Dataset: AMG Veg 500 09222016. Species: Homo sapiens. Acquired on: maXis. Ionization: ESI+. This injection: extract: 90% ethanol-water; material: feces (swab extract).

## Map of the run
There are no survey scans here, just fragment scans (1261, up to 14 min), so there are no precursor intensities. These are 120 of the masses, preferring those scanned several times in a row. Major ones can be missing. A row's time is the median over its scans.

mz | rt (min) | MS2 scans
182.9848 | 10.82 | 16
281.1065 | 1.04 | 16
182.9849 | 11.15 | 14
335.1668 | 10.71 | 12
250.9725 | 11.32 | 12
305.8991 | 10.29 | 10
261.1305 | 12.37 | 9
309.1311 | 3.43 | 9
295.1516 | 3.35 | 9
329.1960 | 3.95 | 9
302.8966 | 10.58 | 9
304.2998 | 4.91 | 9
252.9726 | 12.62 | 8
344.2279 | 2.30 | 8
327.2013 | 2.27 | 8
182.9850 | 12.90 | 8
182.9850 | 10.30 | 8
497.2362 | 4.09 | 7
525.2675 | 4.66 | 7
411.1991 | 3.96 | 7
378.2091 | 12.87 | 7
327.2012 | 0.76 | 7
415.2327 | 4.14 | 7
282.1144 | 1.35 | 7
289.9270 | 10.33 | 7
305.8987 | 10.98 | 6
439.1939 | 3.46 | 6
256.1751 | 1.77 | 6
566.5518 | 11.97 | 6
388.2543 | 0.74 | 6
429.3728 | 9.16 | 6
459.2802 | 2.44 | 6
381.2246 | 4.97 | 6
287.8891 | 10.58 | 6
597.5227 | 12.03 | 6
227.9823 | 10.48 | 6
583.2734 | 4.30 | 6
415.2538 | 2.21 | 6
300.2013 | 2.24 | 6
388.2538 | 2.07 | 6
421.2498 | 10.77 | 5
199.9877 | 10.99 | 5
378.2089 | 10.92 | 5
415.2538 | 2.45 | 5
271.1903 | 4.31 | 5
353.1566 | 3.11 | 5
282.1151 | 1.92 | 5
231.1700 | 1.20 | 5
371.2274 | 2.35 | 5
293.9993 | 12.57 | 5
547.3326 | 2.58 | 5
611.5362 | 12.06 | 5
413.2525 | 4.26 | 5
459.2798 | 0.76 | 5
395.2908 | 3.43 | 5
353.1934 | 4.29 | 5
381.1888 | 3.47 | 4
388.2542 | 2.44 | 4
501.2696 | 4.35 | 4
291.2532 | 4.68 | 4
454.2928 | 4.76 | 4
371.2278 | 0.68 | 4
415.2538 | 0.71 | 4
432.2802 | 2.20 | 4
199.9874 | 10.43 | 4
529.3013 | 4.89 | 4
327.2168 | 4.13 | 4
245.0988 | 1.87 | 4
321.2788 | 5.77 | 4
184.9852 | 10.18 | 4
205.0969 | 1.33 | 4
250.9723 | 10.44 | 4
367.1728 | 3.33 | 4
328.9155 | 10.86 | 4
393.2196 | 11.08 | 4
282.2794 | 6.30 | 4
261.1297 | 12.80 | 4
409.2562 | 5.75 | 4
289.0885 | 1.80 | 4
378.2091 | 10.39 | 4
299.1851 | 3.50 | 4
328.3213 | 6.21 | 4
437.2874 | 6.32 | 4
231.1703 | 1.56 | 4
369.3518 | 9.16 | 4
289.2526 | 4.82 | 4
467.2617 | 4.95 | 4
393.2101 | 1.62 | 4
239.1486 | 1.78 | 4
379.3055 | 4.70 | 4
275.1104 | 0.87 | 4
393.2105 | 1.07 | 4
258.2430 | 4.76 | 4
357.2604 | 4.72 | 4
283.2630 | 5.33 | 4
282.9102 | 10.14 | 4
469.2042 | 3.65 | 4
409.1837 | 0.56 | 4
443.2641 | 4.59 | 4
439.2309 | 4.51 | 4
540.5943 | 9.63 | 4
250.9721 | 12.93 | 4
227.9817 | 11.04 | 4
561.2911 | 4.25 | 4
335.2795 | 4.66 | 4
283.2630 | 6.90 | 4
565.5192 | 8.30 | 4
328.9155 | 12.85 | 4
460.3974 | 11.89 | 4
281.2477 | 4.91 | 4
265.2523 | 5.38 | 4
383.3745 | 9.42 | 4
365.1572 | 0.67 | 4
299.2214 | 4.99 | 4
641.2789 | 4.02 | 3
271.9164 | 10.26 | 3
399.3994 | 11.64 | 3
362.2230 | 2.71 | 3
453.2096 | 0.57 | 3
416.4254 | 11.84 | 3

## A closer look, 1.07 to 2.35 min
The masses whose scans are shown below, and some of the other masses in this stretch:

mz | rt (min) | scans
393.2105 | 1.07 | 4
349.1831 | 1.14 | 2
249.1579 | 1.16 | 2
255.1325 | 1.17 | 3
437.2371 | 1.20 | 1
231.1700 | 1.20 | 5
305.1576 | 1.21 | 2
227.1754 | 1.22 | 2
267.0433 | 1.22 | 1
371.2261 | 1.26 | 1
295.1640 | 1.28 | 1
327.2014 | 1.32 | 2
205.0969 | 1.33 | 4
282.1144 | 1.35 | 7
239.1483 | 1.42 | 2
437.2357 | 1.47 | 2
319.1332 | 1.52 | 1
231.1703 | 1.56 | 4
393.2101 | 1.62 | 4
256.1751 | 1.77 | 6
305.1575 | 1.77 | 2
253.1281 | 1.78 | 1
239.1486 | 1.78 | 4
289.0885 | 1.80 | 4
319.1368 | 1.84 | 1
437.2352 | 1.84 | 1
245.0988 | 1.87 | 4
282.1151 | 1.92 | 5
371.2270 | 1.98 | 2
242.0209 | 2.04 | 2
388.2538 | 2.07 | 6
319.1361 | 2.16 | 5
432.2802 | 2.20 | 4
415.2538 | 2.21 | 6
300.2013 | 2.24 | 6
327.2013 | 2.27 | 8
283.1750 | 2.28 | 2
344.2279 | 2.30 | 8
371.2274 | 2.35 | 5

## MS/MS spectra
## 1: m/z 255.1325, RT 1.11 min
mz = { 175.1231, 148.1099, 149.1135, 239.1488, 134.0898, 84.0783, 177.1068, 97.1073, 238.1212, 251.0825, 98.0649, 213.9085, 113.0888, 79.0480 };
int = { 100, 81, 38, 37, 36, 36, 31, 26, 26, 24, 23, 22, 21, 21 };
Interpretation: Tentative composition C12H19N2O4+. This spectrum alone may not be enough to confirm it. Much of the strong signal is not assigned to this ion.

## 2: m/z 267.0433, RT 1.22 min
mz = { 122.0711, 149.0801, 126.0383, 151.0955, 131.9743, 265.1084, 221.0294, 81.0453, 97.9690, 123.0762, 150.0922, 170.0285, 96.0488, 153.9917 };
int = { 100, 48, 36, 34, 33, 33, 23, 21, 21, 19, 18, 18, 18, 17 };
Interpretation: Not annotated.

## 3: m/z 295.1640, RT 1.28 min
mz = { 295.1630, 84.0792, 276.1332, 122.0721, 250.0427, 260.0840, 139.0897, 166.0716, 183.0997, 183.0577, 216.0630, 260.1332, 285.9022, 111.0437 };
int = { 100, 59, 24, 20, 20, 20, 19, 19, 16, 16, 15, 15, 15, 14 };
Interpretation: Tentative composition C15H23N2O4+. A better scan would help confirm this.

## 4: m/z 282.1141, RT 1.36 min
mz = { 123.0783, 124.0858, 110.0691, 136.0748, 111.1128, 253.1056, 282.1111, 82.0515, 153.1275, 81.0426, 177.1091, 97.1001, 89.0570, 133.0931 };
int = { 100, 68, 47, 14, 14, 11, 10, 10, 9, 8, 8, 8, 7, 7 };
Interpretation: Low-mass fragments fit 136.0748 C8H10NO+.

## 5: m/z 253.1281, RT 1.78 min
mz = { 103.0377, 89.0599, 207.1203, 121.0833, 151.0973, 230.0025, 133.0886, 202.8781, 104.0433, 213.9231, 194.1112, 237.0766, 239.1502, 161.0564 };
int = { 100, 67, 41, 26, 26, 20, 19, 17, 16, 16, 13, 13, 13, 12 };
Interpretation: C10H21O7+; most likely C10H20O7 as [M+H]+. No structure assigned.

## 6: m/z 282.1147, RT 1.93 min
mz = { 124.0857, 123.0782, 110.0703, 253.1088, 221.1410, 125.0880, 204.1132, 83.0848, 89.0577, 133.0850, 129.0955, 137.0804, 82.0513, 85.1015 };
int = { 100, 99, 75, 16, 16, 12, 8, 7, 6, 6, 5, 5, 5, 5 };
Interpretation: Low-mass fragments fit 137.0804 C5H13O4+, 110.0703 C5H8N3+, 83.0848 C6H11+. Often a marker: 110.0703 (histidine immonium); isomers are possible.

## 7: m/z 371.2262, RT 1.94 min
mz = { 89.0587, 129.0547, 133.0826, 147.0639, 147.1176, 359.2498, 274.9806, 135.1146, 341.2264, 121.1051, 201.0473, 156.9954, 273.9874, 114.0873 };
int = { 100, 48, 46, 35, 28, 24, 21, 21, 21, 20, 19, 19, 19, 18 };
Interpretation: Tentative composition C16H35O9+. A better scan would help confirm this. Much of the strong signal is not assigned to this ion.

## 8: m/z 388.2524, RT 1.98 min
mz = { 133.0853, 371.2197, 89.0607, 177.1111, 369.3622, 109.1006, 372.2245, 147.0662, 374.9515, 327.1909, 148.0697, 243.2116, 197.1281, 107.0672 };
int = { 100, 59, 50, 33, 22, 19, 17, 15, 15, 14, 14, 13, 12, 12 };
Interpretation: Tentative composition C16H38NO9+. A better scan would help confirm this.

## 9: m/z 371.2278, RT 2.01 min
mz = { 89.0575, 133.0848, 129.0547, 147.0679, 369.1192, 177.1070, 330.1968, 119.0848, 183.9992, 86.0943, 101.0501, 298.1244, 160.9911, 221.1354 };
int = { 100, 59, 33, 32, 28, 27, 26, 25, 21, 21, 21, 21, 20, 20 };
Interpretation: Tentative composition C16H35O9+. A better scan would help confirm this. Much of the strong signal is not assigned to this ion.

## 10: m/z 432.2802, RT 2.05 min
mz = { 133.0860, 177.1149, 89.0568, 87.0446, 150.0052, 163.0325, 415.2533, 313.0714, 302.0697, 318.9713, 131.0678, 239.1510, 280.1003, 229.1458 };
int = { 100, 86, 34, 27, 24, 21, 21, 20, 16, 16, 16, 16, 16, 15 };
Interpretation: The ion is C18H42NO10+. Much of the strong signal is not assigned to this ion.

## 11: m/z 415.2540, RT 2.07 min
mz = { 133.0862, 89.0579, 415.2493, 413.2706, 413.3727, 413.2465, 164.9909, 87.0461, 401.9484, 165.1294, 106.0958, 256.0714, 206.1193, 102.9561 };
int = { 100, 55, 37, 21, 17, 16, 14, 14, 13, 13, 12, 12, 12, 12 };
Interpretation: [M+H]+ of C18H38O10, probably Nonaethylene glycol, OCCOCCOCCOCCOCCOCCOCCOCCOCCO. Much of the strong signal is not assigned to this ion.

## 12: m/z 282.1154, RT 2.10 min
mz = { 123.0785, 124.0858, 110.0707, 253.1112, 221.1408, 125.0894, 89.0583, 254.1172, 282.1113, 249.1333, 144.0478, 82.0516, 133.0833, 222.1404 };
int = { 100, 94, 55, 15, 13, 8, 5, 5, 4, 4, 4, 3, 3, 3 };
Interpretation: Low-mass fragments fit 124.0858 C6H10N3+, 110.0707 C5H8N3+. Often a marker: 110.0707 (histidine immonium); isomers are possible.

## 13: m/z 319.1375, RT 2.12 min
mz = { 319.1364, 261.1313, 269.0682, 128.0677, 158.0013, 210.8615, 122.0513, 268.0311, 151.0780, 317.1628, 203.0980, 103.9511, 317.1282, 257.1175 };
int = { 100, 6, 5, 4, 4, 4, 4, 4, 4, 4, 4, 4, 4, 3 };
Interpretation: Unknown.

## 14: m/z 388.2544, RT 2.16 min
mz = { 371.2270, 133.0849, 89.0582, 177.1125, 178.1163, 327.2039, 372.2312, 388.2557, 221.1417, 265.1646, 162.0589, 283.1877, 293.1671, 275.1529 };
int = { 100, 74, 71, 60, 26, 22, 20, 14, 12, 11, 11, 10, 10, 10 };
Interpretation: [M+NH4]+ of C16H34O9, probably Octaethylene glycol, OCCOCCOCCOCCOCCOCCOCCOCCO.

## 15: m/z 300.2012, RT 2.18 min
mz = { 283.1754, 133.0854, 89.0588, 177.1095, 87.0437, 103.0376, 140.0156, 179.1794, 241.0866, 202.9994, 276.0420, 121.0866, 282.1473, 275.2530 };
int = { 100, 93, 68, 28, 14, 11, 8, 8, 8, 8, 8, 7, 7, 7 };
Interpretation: Tentative composition C12H30NO7+. Confidence 0.89.
Peak assignments:
- 87.0437: C4H7O2+
- 89.0588: C4H9O2+
- 103.0376: C4H7O3+
- 133.0854: C6H13O3+

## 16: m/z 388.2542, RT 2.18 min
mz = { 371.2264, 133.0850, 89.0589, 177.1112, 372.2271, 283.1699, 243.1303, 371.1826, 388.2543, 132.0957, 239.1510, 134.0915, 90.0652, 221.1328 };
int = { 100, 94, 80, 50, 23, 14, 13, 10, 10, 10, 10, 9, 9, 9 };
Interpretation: [M+NH4]+ of C16H34O9, probably Octaethylene glycol, OCCOCCOCCOCCOCCOCCOCCOCCO. Confidence 0.85.
Peak assignments:
- 89.0589: C4H9O2+
- 133.0850: C6H13O3+
- 177.1112: C8H17O4+
- 371.2264: C16H35O9+
- 388.2543: C16H38NO9+ precursor
Ranked candidates for C16H34O9 [M+NH4]+:
- Octaethylene glycol, OCCOCCOCCOCCOCCOCCOCCOCCO, p=0.85
- other, p=0.15

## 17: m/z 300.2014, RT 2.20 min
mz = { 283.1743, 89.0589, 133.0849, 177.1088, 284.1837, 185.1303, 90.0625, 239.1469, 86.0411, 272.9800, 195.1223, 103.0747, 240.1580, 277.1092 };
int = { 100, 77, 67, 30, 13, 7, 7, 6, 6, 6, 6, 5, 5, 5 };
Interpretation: [M+NH4]+ of C12H26O7, probably Hexaethylene glycol, OCCOCCOCCOCCOCCOCCO. Confidence 0.77.
Peak assignments:
- 89.0589: C4H9O2+
- 103.0747: C5H11O2+
- 133.0849: C6H13O3+
- 195.1223: C8H19O5+
- 239.1469: C10H23O6+
- 283.1743: C12H27O7+
Ranked candidates for C12H26O7 [M+NH4]+:
- Hexaethylene glycol, OCCOCCOCCOCCOCCOCCO, p=0.77
- other, p=0.23

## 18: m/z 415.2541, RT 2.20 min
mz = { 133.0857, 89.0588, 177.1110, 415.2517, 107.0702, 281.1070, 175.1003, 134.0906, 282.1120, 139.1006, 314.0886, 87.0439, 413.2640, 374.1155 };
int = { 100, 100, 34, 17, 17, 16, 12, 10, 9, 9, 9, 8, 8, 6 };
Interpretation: [M+H]+ of C18H38O10, probably Nonaethylene glycol, OCCOCCOCCOCCOCCOCCOCCOCCOCCO. A better scan would help confirm this. Confidence 0.77.
Peak assignments:
- 87.0439: C4H7O2+
- 89.0588: C4H9O2+
- 107.0702: C4H11O3+
- 133.0857: C6H13O3+
- 177.1110: C8H17O4+
- 415.2517: C18H39O10+ precursor
Ranked candidates for C18H38O10 [M+H]+:
- Nonaethylene glycol, OCCOCCOCCOCCOCCOCCOCCOCCOCCO, p=0.77
- OCCOCCOCCOCC(COCCO)COCCOCCOCCO, p=0.03
- OCCOCCOCCOCCOCCOCC(O)CCC(CO)(CO)CO, p=0.03
- other, p=0.17

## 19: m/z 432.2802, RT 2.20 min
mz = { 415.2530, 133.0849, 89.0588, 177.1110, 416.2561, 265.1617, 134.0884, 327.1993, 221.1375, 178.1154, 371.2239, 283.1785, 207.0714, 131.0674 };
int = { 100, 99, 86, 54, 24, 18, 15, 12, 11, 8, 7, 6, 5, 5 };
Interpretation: Appears at about the same time as scan 11, and together they fit one molecule, C18H38O10, as [M+H]+ there and [M+NH4]+ here. [M+NH4]+ of C18H38O10, probably Nonaethylene glycol, OCCOCCOCCOCCOCCOCCOCCOCCOCCO. Confidence 0.83. Class: Organooxygen compounds.
Peak assignments:
- 89.0588: C4H9O2+
- 133.0849: C6H13O3+
- 177.1110: C8H17O4+
- 221.1375: C10H21O5+
- 327.1993: C14H31O8+
- 415.2530: C18H39O10+
Ranked candidates for C18H38O10 [M+NH4]+:
- Nonaethylene glycol, OCCOCCOCCOCCOCCOCCOCCOCCOCCO, p=0.83
- other, p=0.17

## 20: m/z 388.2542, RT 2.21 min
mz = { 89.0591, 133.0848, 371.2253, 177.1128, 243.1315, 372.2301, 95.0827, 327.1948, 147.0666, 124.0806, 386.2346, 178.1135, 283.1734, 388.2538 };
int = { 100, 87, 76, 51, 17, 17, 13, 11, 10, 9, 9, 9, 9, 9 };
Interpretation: [M+NH4]+ of C16H34O9, probably Octaethylene glycol, OCCOCCOCCOCCOCCOCCOCCOCCO. A better scan would help confirm this. Confidence 0.77.
Peak assignments:
- 89.0591: C4H9O2+
- 133.0848: C6H13O3+
- 283.1734: C12H27O7+
- 371.2253: C16H35O9+
- 388.2538: C16H38NO9+ precursor
Ranked candidates for C16H34O9 [M+NH4]+:
- Octaethylene glycol, OCCOCCOCCOCCOCCOCCOCCOCCO, p=0.77
- other, p=0.23

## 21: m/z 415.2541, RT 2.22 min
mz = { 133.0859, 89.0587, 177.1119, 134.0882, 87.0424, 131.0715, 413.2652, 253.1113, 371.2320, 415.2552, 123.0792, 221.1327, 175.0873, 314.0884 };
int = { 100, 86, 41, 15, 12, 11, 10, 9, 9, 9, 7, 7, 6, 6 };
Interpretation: [M+H]+ of C18H38O10, probably Nonaethylene glycol, OCCOCCOCCOCCOCCOCCOCCOCCOCCO. A better scan would help confirm this. Confidence 0.77.
Peak assignments:
- 89.0587: C4H9O2+
- 123.0792: C8H11O+
- 133.0859: C6H13O3+
- 177.1119: C8H17O4+
- 415.2552: C18H39O10+ precursor
Ranked candidates for C18H38O10 [M+H]+:
- Nonaethylene glycol, OCCOCCOCCOCCOCCOCCOCCOCCOCCO, p=0.77
- OCCOCCOCCOCC(COCCO)COCCOCCOCCO, p=0.03
- OCCOCCOCCOCCOCCOCC(O)CCC(CO)(CO)CO, p=0.03
- other, p=0.17

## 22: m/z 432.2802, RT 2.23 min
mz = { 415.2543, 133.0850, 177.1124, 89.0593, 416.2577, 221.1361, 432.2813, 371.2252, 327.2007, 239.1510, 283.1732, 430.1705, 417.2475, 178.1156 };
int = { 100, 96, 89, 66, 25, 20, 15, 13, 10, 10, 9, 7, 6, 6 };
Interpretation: Elutes with scan 11, and together they fit one molecule, C18H38O10, as [M+H]+ there and [M+NH4]+ here. The ion is then C18H42NO10+.

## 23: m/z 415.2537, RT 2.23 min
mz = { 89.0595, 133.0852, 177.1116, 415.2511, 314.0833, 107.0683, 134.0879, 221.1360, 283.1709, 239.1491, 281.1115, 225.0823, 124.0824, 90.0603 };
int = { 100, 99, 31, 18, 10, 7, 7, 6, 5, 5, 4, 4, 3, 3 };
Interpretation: [M+H]+ of C18H38O10, probably Nonaethylene glycol, OCCOCCOCCOCCOCCOCCOCCOCCOCCO. A better scan would help confirm this. Confidence 0.77.
Peak assignments:
- 89.0595: C4H9O2+
- 133.0852: C6H13O3+
- 177.1116: C8H17O4+
- 415.2511: C18H39O10+ precursor
Ranked candidates for C18H38O10 [M+H]+:
- Nonaethylene glycol, OCCOCCOCCOCCOCCOCCOCCOCCOCCO, p=0.77
- OCCOCCOCCOCC(COCCO)COCCOCCOCCO, p=0.03
- OCCOCCOCCOCCOCCOCC(O)CCC(CO)(CO)CO, p=0.03
- other, p=0.17

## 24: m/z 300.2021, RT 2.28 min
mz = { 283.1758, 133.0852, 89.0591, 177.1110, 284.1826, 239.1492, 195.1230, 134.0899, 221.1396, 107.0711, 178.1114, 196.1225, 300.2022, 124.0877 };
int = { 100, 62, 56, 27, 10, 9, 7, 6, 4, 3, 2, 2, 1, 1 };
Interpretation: Tentative composition C12H30NO7+. This ion alone may not settle the call.

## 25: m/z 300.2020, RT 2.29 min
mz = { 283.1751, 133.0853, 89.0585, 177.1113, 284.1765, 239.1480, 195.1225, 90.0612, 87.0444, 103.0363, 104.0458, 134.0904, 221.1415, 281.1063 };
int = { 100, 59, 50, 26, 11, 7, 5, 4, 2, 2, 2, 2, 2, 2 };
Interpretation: The ion is C12H30NO7+.

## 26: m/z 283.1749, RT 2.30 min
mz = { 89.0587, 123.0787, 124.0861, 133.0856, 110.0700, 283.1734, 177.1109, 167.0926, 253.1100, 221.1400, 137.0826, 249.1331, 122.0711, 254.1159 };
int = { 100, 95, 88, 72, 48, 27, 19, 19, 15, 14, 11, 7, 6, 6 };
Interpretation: Elutes with scan 17, and the two masses fit one molecule, C12H26O7, as [M+NH4]+ there and [M+H]+ here. [M+H]+ of C12H26O7, probably Hexaethylene glycol, OCCOCCOCCOCCOCCOCCO.

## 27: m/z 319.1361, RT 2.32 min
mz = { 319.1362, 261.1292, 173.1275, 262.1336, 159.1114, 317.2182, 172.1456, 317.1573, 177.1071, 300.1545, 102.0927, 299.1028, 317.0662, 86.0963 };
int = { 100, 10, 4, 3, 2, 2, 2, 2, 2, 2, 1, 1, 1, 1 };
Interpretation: Low-mass fragments fit 173.1275 C8H17N2O2+, 86.0963 C5H12N+.

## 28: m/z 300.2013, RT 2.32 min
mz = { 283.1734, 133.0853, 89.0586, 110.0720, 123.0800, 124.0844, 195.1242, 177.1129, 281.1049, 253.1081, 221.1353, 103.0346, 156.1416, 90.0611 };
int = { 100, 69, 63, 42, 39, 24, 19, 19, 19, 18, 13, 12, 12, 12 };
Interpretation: [M+NH4]+ of C12H26O7, probably Hexaethylene glycol, OCCOCCOCCOCCOCCOCCO. A better scan would help confirm this. Confidence 0.89.
Peak assignments:
- 89.0586: C4H9O2+
- 123.0800: C8H11O+
- 133.0853: C6H13O3+
- 195.1242: C11H17NO2+•
- 283.1734: C12H27O7+
Ranked candidates for C12H26O7 [M+NH4]+:
- Hexaethylene glycol, OCCOCCOCCOCCOCCOCCO, p=0.89
- other, p=0.11

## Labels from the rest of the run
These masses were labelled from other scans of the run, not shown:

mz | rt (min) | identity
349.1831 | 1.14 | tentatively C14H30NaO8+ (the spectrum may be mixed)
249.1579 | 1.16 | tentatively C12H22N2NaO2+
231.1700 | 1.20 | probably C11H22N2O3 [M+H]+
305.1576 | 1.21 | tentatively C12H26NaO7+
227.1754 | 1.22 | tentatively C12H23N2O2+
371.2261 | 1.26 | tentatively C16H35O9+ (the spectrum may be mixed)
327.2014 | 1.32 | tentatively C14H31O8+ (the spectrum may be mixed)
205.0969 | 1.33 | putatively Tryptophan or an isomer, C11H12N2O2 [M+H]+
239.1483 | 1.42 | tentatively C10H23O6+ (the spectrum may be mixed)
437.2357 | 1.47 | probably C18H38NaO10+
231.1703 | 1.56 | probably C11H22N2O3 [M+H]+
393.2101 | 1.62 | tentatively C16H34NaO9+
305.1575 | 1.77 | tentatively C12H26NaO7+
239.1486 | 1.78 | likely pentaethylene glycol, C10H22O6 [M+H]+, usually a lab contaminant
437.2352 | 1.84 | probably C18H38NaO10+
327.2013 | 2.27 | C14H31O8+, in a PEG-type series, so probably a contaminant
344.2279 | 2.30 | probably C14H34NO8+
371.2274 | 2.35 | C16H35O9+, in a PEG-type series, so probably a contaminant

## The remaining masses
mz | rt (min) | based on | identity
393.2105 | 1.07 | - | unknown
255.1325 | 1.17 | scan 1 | tentatively C12H19N2O4+ (the spectrum may be mixed)
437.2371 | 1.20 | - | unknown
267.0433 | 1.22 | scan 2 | unknown
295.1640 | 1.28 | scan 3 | tentatively C15H23N2O4+
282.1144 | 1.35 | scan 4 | unknown
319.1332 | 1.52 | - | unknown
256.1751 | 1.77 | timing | probably [M+NH4]+ of the molecule that gives 239.1486 (likely pentaethylene glycol), usually a lab contaminant
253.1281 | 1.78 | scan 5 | probably C10H20O7 [M+H]+
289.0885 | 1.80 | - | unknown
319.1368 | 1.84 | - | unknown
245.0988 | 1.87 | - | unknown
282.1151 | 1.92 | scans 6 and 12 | unknown
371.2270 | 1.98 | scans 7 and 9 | tentatively C16H35O9+ (the spectrum may be mixed), in a PEG-type series, so probably a contaminant
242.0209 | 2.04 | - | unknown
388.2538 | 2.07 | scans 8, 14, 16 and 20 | likely Octaethylene glycol, C16H34O9 [M+NH4]+, usually a lab contaminant
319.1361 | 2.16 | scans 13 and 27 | unknown
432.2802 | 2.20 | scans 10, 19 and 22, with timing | probably [M+NH4]+ of the molecule that gives 415.2538 (likely Nonaethylene glycol), usually a lab contaminant
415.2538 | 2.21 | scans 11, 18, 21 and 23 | likely Nonaethylene glycol, C18H38O10 [M+H]+ (the spectrum may be mixed), usually a lab contaminant
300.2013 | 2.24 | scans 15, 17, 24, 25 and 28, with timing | probably [M+NH4]+ of the molecule that gives 283.1750 (likely Hexaethylene glycol), usually a lab contaminant
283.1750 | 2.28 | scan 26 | likely Hexaethylene glycol, C12H26O7 [M+H]+, usually a lab contaminant

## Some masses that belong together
- At 1.78 min, 2 masses probably come from one molecule, likely pentaethylene glycol (C10H22O6), usually a lab contaminant: 239.1486 [M+H]+ and 256.1751 [M+NH4]+.
- At 2.21 min, 2 masses probably come from one molecule, likely Nonaethylene glycol (C18H38O10), usually a lab contaminant: 415.2538 [M+H]+ and 432.2802 [M+NH4]+.
- At 2.28 min, 2 masses probably come from one molecule, likely Hexaethylene glycol (C12H26O7), usually a lab contaminant: 283.1750 [M+H]+ and 300.2013 [M+NH4]+.